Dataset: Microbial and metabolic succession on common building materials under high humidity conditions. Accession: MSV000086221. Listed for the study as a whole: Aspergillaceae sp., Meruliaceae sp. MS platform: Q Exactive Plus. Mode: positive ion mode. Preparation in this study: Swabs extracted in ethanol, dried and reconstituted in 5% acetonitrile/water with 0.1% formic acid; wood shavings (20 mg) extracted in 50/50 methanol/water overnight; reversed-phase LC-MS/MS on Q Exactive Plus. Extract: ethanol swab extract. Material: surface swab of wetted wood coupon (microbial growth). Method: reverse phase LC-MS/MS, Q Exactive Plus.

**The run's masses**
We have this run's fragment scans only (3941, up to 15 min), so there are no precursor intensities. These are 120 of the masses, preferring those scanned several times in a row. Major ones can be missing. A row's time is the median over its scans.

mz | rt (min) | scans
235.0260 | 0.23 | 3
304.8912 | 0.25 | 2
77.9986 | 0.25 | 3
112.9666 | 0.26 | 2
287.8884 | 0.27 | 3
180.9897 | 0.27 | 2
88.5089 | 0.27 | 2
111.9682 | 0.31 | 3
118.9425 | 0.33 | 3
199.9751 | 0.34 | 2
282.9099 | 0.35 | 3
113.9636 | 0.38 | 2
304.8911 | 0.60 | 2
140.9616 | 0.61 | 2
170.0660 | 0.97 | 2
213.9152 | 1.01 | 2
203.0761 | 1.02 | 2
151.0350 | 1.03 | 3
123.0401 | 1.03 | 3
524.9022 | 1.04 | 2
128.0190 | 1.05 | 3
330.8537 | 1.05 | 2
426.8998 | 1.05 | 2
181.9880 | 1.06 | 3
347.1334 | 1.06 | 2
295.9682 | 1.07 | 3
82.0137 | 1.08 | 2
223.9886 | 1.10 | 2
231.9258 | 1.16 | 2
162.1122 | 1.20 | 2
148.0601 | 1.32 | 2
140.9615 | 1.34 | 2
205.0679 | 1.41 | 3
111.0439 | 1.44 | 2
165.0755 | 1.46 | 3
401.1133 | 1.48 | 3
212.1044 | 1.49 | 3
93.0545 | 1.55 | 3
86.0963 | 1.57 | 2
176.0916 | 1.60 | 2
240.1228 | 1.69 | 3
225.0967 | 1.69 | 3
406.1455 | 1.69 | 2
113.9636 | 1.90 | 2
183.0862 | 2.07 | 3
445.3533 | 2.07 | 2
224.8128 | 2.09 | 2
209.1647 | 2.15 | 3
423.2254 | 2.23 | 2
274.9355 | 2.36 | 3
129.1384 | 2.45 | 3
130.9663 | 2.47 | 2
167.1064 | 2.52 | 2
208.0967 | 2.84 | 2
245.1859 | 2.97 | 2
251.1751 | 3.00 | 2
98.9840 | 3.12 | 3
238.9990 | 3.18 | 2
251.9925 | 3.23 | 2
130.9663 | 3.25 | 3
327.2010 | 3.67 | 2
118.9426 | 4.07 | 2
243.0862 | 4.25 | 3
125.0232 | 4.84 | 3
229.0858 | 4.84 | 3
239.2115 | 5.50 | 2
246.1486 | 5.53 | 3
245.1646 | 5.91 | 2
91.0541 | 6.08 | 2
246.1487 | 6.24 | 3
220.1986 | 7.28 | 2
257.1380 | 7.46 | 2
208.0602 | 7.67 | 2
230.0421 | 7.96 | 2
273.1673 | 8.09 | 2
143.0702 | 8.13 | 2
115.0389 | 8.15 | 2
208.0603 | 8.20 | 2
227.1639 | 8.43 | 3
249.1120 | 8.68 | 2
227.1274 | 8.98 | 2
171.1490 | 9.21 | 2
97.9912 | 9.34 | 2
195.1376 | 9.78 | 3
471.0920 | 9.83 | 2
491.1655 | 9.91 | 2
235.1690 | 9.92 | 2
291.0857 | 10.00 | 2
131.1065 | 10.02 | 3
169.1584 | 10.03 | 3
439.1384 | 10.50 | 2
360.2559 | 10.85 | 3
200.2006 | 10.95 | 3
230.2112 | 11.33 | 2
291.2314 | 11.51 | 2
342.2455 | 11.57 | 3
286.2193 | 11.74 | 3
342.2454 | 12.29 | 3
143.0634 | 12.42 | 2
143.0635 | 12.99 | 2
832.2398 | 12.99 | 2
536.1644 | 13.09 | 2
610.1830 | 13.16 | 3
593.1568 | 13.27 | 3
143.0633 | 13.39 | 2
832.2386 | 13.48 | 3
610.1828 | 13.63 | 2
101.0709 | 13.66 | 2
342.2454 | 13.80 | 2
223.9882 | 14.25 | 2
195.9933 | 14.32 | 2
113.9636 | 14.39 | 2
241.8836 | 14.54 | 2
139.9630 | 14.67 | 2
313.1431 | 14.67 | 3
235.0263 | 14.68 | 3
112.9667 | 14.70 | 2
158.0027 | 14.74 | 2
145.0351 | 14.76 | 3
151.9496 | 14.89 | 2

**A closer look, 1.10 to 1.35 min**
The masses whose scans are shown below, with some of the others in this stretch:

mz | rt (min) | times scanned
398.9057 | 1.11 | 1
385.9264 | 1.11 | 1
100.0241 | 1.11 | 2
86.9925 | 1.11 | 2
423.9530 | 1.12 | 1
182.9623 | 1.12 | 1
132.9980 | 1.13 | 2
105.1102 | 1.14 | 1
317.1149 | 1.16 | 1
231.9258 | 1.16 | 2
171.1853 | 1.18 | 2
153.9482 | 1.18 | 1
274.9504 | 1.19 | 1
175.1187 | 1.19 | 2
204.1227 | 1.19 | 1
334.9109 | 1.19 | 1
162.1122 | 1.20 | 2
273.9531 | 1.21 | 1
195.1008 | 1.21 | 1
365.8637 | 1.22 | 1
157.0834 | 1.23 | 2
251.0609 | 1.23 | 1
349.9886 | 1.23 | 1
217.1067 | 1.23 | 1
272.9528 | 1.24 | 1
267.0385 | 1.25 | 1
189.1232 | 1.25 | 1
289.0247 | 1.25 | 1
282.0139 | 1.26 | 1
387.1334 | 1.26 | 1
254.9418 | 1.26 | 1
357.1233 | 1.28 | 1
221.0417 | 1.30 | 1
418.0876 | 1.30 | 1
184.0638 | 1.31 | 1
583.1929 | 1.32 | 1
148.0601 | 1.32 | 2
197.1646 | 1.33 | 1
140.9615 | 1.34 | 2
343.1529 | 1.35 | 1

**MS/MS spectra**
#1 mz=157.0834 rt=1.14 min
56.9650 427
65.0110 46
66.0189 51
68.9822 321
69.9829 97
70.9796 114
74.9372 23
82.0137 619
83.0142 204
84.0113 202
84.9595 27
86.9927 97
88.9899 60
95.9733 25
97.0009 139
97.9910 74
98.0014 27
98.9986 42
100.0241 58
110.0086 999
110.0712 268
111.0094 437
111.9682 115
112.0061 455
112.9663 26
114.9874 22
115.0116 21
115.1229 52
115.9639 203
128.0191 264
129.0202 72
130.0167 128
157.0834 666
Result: Tentative composition C6H14NaO3+. Another ion of the same compound would help confirm this. Some main peaks are unassigned, so the spectrum may be mixed.

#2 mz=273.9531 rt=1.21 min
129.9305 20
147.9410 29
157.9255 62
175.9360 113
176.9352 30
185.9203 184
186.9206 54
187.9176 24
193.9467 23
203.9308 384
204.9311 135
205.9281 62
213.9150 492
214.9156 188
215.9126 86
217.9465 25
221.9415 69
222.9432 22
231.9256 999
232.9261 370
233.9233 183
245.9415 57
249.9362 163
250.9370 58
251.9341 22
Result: Reads as inorganic or metal-containing ion. Estimated probability 0.65.

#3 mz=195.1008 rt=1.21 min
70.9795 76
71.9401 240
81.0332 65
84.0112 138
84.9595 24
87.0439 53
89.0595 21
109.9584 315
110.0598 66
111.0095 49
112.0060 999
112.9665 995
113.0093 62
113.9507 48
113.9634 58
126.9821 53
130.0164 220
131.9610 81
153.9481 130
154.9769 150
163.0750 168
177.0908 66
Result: Ion formula C11H15O3+; adduct and structure open. A better scan would help confirm this. Some main peaks are unassigned, so the spectrum may be mixed.

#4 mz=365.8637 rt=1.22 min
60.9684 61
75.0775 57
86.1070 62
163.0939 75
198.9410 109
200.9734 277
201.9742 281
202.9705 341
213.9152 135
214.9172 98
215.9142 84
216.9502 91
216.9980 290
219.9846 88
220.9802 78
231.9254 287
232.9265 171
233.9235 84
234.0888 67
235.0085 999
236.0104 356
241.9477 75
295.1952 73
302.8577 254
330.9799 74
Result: Reads as inorganic or metal-containing ion. Estimated probability 0.65.

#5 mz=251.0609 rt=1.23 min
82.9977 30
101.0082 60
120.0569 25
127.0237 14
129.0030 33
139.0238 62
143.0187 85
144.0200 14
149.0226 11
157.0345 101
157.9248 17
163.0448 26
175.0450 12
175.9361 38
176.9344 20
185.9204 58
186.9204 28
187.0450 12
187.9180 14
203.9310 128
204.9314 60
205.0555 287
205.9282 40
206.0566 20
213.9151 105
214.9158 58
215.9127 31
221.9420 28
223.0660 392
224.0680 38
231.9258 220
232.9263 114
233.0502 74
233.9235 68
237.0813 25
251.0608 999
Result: Precursor loses H2O to 233.0502, CO to 223.0660, CH2O2 to 205.0555.

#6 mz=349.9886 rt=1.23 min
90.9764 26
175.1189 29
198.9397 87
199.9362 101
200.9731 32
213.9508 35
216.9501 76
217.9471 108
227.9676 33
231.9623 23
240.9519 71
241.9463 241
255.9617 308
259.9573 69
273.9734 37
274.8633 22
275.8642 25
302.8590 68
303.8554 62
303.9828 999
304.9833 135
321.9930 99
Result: Tentative composition C9H10ClNNaO10+. Estimated probability 0.51.
Annotated peaks: 199.9362 C4ClNNaO5+ | 216.9501 C5H3ClNaO6+ | 255.9617 C7H4ClNNaO6+ (C2H6O4 lost) | 259.9573 C6H4ClNNaO7+ (C3H6O3 lost) | 303.9828 C8H8ClNNaO8+ (CH2O2 lost) | 321.9930 C8H10ClNNaO9+ (CO lost)

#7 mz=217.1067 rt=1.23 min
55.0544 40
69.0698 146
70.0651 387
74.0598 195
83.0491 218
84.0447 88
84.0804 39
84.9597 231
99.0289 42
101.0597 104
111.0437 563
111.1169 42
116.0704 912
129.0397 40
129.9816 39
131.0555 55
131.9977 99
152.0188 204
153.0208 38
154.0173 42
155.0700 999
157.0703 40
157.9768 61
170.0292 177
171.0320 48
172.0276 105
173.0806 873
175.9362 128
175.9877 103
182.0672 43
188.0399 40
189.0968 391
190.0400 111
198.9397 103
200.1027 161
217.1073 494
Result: Tentative composition C9H14N4NaO+.

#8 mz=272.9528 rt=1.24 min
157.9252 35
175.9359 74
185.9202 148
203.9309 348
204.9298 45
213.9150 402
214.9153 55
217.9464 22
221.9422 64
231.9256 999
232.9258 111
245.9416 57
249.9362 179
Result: Reads as inorganic or metal-containing ion. Estimated probability 0.80.

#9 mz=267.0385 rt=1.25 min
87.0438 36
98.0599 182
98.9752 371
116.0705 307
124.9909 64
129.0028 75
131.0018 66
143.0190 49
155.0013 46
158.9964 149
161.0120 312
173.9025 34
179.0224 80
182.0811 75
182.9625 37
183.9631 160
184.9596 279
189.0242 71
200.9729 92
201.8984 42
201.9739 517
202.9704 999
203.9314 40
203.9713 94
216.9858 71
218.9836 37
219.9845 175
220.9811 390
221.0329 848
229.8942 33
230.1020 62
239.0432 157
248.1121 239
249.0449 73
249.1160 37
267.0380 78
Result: Likely calcium adduct ion: CaC7H15O8+. A better scan would help confirm this. Estimated probability 0.73.

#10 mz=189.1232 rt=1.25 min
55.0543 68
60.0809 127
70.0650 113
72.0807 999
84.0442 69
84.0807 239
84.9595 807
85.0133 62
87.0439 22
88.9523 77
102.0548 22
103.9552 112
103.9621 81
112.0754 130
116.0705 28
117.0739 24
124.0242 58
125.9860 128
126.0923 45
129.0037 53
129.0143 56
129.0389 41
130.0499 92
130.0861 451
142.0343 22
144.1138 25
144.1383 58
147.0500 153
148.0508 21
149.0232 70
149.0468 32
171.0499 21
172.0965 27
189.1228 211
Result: Ion C8H17N2O3+, likely [M+H]+ of C8H16N2O3; structure open. Estimated probability 0.84.
Annotated peaks: 55.0543 C4H7+ | 60.0809 C3H10N+ | 70.0650 C4H8N+ | 72.0807 C4H10N+ | 84.0442 C4H6NO+ | 84.0807 C5H10N+ | 112.0754 C6H10NO+ (C2H7NO2 lost) | 130.0499 C5H8NO3+ (C3H9N lost) | 130.0861 C6H12NO2+ (C2H5NO lost) | 189.1228 C8H17N2O3+ precursor

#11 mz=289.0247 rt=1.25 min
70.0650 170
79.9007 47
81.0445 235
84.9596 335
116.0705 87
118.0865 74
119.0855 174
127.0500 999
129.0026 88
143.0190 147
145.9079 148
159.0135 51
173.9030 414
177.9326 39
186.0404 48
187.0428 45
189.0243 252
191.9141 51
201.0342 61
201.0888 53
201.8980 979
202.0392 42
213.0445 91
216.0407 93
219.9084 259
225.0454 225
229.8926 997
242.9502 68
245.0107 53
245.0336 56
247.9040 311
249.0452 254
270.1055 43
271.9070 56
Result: Low-mass fragments fit 127.0500 C5H7N2O2+, 81.0445 C4H5N2+, 70.0650 C4H8N+. Possible markers: 70.0650 (proline immonium).

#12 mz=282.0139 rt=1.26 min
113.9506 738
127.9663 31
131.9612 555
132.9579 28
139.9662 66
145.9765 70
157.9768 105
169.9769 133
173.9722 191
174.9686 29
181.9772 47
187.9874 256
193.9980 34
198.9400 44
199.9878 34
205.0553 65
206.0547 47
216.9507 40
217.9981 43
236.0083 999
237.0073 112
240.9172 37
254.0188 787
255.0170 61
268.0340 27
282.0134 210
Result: Reads as inorganic or metal-containing ion. Estimated probability 0.65.

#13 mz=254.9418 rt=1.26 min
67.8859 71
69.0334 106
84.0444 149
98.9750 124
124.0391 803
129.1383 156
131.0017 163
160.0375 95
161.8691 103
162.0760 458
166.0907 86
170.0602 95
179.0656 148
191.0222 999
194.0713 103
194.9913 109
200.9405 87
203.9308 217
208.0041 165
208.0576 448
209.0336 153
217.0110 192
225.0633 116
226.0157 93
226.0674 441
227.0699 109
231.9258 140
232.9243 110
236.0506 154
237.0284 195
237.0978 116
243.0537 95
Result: Unknown.

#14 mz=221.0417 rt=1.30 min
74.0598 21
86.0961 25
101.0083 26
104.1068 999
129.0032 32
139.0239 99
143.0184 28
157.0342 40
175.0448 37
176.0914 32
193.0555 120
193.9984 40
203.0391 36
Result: Ion formula C6H14KO6+; adduct and structure open. Another ion of the same compound would help confirm this. Some main peaks are unassigned, so the spectrum may be mixed.

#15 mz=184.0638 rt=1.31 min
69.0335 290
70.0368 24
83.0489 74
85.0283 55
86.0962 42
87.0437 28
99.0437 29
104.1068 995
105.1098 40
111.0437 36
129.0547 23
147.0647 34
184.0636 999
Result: Tentative composition C5H14NO4S+. Estimated probability 0.83.
Annotated peaks: 69.0335 C4H5O+ | 83.0489 C5H7O+ | 85.0283 C4H5O2+ | 86.0962 C5H12N+ (H2O4S lost) | 104.1068 C5H14NO+ (SO3 lost) | 184.0636 C5H14NO4S+ precursor

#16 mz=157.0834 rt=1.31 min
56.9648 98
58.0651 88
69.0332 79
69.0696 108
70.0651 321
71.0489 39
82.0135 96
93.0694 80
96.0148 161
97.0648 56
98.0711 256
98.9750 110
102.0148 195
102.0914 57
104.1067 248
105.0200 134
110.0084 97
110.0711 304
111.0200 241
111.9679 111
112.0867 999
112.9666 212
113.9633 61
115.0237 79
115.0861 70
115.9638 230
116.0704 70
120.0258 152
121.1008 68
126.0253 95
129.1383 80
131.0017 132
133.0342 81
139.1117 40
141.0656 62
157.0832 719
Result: Low-mass fragments fit 141.0656 C6H9N2O2+, 116.0704 C5H10NO2+, 115.0861 C5H11N2O+, 112.0867 C5H10N3+, 110.0711 C5H8N3+, 98.0711 C4H8N3+. Possible markers: 110.0711 (histidine immonium).

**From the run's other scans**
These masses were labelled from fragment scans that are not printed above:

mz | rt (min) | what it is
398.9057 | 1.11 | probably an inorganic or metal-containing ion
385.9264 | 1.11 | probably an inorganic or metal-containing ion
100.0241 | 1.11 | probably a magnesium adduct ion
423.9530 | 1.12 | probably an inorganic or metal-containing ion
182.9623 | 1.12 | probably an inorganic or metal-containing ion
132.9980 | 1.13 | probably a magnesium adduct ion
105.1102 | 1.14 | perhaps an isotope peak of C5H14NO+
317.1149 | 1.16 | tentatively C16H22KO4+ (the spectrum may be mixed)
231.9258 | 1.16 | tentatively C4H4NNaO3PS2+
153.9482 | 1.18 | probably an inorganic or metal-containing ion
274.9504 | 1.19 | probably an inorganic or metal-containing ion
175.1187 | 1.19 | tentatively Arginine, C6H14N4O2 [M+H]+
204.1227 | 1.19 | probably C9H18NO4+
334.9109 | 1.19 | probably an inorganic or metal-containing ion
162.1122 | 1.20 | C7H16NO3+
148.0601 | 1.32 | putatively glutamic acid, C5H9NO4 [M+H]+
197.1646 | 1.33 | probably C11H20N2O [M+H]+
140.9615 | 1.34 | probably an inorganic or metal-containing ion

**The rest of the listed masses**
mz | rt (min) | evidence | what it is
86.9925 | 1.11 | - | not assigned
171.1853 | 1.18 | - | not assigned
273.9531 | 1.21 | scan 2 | probably an inorganic or metal-containing ion
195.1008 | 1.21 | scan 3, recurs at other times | probably C11H15O3+ (the spectrum may be mixed) (perhaps background, or a peak's tail)
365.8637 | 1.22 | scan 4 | probably an inorganic or metal-containing ion
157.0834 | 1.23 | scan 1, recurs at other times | tentatively C6H14NaO3+ (the spectrum may be mixed) (perhaps background, or a peak's tail)
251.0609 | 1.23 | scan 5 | not assigned
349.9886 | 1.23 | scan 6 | tentatively C9H10ClNNaO10+
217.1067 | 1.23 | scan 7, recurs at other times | tentatively C9H14N4NaO+ (perhaps background, or a peak's tail)
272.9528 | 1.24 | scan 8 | probably an inorganic or metal-containing ion
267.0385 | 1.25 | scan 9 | probably a calcium adduct ion
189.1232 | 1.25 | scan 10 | probably C8H16N2O3 [M+H]+
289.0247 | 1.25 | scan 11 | not assigned
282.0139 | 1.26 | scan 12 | probably an inorganic or metal-containing ion
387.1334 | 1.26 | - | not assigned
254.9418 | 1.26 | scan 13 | not assigned
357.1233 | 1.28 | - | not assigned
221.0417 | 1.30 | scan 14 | probably C6H14KO6+ (the spectrum may be mixed)
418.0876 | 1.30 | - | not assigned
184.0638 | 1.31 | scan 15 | tentatively C5H14NO4S+
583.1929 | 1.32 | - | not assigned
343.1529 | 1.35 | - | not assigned